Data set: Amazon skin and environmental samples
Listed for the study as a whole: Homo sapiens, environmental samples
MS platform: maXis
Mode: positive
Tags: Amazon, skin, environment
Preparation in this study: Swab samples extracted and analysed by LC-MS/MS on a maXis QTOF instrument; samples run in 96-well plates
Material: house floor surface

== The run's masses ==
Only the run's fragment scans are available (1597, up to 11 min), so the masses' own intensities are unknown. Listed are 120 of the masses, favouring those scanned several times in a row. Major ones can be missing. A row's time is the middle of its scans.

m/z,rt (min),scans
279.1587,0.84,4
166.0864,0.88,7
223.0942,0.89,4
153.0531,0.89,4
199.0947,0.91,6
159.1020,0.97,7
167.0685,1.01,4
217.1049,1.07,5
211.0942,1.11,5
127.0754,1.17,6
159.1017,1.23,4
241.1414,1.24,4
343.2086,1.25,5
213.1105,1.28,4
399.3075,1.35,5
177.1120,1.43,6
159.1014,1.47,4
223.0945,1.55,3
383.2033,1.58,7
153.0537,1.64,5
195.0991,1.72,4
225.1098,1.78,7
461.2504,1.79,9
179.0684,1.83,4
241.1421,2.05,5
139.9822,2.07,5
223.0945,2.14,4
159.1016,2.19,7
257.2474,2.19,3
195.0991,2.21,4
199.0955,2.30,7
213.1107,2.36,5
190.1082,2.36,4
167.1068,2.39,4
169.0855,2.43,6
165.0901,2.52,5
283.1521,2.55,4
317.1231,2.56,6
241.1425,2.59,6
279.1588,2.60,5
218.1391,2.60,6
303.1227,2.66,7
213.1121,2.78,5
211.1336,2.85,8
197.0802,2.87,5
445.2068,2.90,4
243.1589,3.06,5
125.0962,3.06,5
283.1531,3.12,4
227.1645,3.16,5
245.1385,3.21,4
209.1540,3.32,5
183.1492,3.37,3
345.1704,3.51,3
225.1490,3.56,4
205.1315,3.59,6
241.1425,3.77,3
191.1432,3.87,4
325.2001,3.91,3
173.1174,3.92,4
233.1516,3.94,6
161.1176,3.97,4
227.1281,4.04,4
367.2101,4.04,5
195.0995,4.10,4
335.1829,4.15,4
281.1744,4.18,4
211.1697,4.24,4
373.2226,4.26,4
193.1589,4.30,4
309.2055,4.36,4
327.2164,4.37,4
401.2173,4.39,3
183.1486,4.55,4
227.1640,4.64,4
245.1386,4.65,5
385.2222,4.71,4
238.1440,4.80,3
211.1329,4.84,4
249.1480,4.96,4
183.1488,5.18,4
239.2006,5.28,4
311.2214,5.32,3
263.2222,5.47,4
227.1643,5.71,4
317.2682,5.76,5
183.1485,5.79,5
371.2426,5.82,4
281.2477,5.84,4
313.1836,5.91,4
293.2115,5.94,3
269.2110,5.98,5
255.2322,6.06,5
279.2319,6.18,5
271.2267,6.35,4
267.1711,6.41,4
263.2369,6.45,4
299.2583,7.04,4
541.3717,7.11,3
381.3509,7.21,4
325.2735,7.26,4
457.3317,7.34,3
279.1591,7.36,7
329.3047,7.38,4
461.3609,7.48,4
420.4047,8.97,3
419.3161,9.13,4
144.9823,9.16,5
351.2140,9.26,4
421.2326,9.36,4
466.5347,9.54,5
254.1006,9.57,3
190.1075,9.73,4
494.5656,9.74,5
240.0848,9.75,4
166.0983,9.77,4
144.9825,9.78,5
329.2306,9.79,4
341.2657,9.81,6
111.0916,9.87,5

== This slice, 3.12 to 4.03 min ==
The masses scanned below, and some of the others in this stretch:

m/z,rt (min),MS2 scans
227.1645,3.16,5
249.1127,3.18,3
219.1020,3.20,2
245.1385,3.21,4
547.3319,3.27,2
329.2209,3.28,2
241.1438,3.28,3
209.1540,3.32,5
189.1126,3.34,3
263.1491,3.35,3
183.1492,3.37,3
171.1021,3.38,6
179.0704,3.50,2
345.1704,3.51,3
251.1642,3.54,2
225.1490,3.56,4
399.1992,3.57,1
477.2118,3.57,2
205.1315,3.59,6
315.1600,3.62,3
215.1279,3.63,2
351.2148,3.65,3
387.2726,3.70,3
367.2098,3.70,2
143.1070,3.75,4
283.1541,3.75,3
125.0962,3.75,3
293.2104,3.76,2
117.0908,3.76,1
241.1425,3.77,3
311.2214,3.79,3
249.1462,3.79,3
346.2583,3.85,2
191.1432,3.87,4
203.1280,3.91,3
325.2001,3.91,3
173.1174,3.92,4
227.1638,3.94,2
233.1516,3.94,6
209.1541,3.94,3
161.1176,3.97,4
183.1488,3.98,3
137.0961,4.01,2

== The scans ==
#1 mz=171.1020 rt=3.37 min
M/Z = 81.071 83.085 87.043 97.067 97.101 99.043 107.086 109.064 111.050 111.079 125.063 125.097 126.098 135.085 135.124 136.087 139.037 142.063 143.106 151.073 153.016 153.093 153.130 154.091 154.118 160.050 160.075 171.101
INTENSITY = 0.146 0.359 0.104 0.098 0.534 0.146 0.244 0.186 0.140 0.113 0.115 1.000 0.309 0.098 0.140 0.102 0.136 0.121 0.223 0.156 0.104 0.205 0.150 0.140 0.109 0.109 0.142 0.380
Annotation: Fragment formulas: 125.097 C8H13O+, 107.086 C8H11+, 97.101 C7H13+, 83.085 C6H11+. Ion formula C9H15O3+; adduct and structure open. (p = 1.00)

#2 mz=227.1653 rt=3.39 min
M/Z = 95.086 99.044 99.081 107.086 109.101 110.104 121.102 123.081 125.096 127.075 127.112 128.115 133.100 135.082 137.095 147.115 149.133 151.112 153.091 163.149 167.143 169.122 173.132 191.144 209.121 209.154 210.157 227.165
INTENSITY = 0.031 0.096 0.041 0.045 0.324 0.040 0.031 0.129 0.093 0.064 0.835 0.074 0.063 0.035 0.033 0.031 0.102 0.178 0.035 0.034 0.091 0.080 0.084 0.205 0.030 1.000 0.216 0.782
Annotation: Ion formula C13H23O3+; adduct and structure open. (p = 1.00)

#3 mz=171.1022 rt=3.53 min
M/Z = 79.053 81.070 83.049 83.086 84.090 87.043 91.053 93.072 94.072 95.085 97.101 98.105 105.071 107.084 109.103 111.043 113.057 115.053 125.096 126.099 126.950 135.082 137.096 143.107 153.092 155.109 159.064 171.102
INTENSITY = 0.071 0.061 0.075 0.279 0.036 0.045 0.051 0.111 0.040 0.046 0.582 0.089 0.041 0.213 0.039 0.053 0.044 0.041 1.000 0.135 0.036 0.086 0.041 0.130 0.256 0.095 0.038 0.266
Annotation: Ion formula C9H15O3+; adduct and structure open. (p = 1.00).
Candidates for C9H14O3 [M+H]+, with the chance of each: 3-butyl-3-methyloxolane-2,5-dione, CCCCC1(C)CC(=O)OC1=O, p=0.06; 4-butyloxane-2,6-dione, CCCCC1CC(=O)OC(=O)C1, p=0.04; not listed, p=0.90

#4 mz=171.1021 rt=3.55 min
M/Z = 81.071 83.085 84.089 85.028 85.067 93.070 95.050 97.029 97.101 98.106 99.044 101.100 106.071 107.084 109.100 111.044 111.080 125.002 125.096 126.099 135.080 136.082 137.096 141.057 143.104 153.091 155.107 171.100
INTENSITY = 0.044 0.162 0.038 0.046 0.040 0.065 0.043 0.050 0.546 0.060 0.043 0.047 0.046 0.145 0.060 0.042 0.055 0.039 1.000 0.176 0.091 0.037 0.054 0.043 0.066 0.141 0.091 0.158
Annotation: Peaks explained: 153.091 C9H13O2+, 125.096 C8H13O+, 97.101 C7H13+, 83.085 C6H11+. Ion formula C9H15O3+; adduct and structure open. (p = 0.98)

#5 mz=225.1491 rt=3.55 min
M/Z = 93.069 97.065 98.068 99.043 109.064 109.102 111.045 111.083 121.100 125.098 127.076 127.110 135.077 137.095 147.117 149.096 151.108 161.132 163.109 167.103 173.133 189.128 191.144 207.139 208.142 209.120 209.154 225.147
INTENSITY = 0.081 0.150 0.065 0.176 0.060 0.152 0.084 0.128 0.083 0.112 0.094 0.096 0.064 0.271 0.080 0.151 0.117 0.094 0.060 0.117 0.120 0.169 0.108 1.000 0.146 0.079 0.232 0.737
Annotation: Fragment formulas: 207.139 C13H19O2+, 189.128 C13H17O+, 161.132 C12H17+, 149.096 C10H13O+, 109.102 C8H13+, 97.065 C6H9O+. C13H21O3+; most likely C13H20O3 as [M+H]+. No structure assigned. (p = 0.91)

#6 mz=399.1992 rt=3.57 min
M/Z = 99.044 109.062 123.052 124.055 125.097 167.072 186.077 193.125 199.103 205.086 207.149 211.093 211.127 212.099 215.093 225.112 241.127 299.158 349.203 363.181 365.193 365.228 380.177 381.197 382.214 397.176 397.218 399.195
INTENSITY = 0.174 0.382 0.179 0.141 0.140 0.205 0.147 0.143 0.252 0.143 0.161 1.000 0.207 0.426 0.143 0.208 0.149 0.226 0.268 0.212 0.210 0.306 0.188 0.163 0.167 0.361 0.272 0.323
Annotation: Ion formula probably C18H32NaO8+. This scan alone may not settle the call. Much of the strong signal is not assigned to this ion.

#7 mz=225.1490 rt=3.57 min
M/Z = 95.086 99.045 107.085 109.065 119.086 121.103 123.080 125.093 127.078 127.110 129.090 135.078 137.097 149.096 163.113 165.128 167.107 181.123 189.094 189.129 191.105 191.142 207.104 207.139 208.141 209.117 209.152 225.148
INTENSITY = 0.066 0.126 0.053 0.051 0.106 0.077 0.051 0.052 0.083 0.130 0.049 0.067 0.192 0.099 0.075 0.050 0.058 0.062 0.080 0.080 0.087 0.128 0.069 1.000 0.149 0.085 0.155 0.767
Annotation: Assigned ions: 209.117 C12H17O3+, 207.139 C13H19O2+, 149.096 C10H13O+, 137.097 C9H13O+, 119.086 C9H11+, 99.045 C5H7O2+. C13H21O3+; most likely C13H20O3 as [M+H]+. No structure assigned. (p = 0.93)

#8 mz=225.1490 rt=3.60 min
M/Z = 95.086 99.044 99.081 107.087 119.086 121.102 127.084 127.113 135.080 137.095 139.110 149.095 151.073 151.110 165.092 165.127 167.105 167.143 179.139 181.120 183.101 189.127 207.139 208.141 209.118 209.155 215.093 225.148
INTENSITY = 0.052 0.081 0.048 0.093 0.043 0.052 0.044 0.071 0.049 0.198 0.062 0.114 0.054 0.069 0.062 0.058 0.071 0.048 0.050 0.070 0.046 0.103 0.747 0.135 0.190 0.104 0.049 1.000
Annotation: Peaks explained: 209.118 C12H17O3+, 207.139 C13H19O2+, 149.095 C10H13O+, 137.095 C9H13O+. Ion formula C13H21O3+; adduct and structure open. (p = 1.00)

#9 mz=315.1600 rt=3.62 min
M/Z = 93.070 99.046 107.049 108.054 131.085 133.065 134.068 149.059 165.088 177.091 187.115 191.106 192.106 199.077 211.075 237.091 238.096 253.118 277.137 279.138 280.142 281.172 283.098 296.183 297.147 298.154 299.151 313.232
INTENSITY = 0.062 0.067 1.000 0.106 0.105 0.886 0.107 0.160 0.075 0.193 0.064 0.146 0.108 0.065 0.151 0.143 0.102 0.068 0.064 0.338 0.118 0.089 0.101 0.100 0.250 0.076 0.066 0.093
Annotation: Fragment formulas: 279.138 C19H19O2+, 133.065 C9H9O+, 107.049 C7H7O+. Ion formula C19H23O4+; adduct and structure open. (p = 1.00)

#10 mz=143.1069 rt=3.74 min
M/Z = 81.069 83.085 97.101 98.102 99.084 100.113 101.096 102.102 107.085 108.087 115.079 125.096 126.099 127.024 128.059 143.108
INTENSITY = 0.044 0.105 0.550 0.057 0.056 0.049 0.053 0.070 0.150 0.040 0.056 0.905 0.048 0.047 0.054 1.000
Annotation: Fragments: 125.096 C8H13O+, 97.101 C7H13+. C8H15O2+; most likely C8H14O2 as [M+H]+. No structure assigned. (p = 0.96).
Candidates for C8H14O2 [M+H]+, with the chance of each: CCCC1CCCC(=O)O1, p=0.21; gamma-Octanolactone, CCCCC1CCC(=O)O1, p=0.12; not listed, p=0.67

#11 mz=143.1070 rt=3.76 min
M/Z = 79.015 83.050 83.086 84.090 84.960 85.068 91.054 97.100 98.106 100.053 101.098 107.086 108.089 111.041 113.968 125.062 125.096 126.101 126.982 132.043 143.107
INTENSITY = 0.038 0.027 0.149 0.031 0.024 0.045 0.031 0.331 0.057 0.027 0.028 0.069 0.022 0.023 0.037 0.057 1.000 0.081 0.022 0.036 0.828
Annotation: Assigned ions: 125.096 C8H13O+, 97.100 C7H13+. C8H15O2+; most likely C8H14O2 as [M+H]+. No structure assigned. (p = 0.96).
Candidates for C8H14O2 [M+H]+, with the chance of each: CCCC1CCCC(=O)O1, p=0.21; gamma-Octanolactone, CCCCC1CCC(=O)O1, p=0.12; not listed, p=0.67

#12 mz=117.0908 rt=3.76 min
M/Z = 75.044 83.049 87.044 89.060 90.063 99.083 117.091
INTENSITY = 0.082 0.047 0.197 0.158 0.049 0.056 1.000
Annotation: Peaks explained: 89.060 C4H9O2+, 87.044 C4H7O2+, 83.049 C5H7O+, 75.044 C3H7O2+. C6H13O2+; most likely C6H12O2 as [M+H]+. No structure assigned. (p = 0.96).
Candidates for C6H12O2 [M+H]+, with the chance of each: hexanoate, CCCCCC(=O)O, p=0.37; 4-Methylvaleric acid, CC(C)CCC(=O)O, p=0.07; 2-Methylvaleric Acid, CCCC(C)C(=O)O, p=0.04; 2,2-dimethylbutyric acid, CCC(C)(C)C(=O)O, p=0.03; 2-ethylbutyric acid, CCC(CC)C(=O)O, p=0.03; not listed, p=0.46

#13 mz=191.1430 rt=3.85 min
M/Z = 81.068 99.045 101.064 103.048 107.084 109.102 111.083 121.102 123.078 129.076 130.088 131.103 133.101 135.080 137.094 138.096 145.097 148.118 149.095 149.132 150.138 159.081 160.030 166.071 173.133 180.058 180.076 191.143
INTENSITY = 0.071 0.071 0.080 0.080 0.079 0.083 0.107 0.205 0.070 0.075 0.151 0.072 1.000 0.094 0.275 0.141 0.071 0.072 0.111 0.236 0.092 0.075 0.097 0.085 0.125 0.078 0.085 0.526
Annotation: Peaks explained: 149.132 C11H17+, 133.101 C10H13+. Ion formula C13H19O+; adduct and structure open. (p = 0.98).
Candidates for C13H18O [M+H]+, with the chance of each: 4-[(4R)-4-prop-1-en-2-ylcyclohexen-1-yl]but-3-en-2-one, C=C(C)C1CC=C(C=CC(C)=O)CC1, p=0.13; Megastigmatrienone, C=CC=CC1C(C)=CC(=O)CC1(C)C, p=0.12; C=CC=CCC1=C(C)C(CC)CC1=O, p=0.05; not listed, p=0.70

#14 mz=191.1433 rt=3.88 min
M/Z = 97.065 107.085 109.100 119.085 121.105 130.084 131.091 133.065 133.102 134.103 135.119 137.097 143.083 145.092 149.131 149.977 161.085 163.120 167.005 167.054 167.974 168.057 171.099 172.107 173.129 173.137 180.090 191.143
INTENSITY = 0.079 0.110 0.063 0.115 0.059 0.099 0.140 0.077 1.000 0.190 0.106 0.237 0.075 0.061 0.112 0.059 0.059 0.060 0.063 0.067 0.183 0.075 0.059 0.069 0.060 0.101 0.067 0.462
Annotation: Assigned ions: 149.131 C11H17+, 133.102 C10H13+, 119.085 C9H11+. Ion formula C13H19O+; adduct and structure open. (p = 0.98).
Candidates for C13H18O [M+H]+, with the chance of each: 4-[(4R)-4-prop-1-en-2-ylcyclohexen-1-yl]but-3-en-2-one, C=C(C)C1CC=C(C=CC(C)=O)CC1, p=0.07; 4-(2,4,4-trimethylcyclohexa-1,5-dien-1-yl)but-3-en-2-one, CC(=O)C=CC1=C(C)CC(C)(C)C=C1, p=0.07; 4-(2,6,6-trimethylcyclohexa-2,4-dien-1-yl)but-3-en-2-one, CC(=O)C=CC1C(C)=CC=CC1(C)C, p=0.04; not listed, p=0.82

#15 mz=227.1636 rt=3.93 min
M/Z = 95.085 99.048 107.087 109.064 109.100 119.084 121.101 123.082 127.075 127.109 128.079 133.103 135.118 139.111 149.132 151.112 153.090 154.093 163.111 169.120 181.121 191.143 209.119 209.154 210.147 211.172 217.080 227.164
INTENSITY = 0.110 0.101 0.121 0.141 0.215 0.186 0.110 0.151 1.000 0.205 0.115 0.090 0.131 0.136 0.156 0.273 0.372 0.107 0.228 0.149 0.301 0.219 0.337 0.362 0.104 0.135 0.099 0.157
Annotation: Ion formula C13H23O3+; adduct and structure open. (p = 1.00)

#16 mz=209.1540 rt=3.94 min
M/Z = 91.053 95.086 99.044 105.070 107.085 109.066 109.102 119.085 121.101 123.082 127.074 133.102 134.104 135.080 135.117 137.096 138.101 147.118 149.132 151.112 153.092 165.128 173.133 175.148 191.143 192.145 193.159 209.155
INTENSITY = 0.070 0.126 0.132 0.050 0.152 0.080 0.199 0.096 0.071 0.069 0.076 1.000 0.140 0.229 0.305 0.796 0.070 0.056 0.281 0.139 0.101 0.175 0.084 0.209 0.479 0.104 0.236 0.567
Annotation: Assigned product ions: 191.143 C13H19O+, 137.096 C9H13O+, 133.102 C10H13+. Ion formula C13H21O2+; adduct and structure open. (p = 1.00)

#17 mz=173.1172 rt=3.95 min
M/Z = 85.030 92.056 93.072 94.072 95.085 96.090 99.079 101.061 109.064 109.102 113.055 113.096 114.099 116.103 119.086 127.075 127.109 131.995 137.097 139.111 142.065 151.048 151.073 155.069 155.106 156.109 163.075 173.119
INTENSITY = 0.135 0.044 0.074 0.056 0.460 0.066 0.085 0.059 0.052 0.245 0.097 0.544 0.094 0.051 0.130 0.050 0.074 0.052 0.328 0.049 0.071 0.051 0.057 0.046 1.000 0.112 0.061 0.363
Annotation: Neutral losses: H2O to 155.106, 2 H2O to 137.097, C2H4O2 to 113.096, CH2O2 + H2O to 109.102. Assigned ions: 155.106 C9H15O2+, 137.097 C9H13O+, 113.096 C7H13O+, 95.085 C7H11+. C9H17O3+; most likely C9H16O3 as [M+H]+. No structure assigned. (p = 0.88)

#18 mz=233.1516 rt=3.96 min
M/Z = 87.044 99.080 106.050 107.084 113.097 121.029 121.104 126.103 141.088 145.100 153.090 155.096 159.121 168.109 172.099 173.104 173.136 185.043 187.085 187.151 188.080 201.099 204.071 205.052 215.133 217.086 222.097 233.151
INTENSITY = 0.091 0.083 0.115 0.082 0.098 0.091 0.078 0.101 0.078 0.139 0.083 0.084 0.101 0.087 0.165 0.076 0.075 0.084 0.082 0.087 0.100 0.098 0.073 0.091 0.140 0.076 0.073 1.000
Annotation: Ion formula C13H22NaO2+; adduct and structure open. Another ion of the same compound would help confirm this.

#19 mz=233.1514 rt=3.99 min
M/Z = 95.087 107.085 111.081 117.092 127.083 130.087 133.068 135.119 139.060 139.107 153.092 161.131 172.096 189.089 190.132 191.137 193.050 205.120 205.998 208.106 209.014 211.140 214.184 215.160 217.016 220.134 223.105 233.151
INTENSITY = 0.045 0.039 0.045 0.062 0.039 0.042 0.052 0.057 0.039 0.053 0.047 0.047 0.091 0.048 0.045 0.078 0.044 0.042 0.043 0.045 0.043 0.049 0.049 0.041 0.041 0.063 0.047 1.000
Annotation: Neutral losses: C2H4 to 205.120. Ion formula C13H22NaO2+; adduct and structure open. Another ion of the same compound would help confirm this.

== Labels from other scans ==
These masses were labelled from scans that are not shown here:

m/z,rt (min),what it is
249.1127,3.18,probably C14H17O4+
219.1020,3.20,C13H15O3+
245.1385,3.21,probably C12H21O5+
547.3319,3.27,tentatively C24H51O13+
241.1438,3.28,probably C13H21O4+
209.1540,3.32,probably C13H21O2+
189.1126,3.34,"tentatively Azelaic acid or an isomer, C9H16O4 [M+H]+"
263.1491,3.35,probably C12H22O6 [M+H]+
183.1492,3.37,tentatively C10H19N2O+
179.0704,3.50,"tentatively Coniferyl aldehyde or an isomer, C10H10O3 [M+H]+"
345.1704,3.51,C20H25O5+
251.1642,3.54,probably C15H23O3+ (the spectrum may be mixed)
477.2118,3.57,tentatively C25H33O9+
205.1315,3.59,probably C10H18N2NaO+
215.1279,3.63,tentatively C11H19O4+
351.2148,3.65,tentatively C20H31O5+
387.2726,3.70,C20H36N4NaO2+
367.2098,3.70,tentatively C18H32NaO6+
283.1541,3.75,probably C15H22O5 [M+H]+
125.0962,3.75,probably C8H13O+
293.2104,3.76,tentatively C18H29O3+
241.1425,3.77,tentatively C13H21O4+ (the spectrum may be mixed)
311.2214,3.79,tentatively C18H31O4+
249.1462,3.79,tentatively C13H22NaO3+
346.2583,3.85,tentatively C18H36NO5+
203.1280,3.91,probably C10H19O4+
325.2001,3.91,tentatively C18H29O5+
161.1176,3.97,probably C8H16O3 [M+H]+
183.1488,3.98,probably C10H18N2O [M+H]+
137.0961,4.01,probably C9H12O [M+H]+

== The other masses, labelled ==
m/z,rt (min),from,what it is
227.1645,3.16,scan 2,C13H23O3+
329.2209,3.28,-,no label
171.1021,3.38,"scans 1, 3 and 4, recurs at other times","C9H15O3+ (perhaps background, or a peak's tail)"
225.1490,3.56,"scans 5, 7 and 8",probably C13H20O3 [M+H]+
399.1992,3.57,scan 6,tentatively C18H32NaO8+ (the spectrum may be mixed)
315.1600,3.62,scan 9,C19H23O4+
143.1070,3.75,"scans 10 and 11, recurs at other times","probably C8H14O2 [M+H]+ (perhaps background, or a peak's tail)"
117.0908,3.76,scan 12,probably C6H12O2 [M+H]+
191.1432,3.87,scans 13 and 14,C13H19O+
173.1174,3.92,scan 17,probably C9H16O3 [M+H]+
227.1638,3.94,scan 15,C13H23O3+
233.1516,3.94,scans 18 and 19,probably C13H22NaO2+
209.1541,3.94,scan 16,C13H21O2+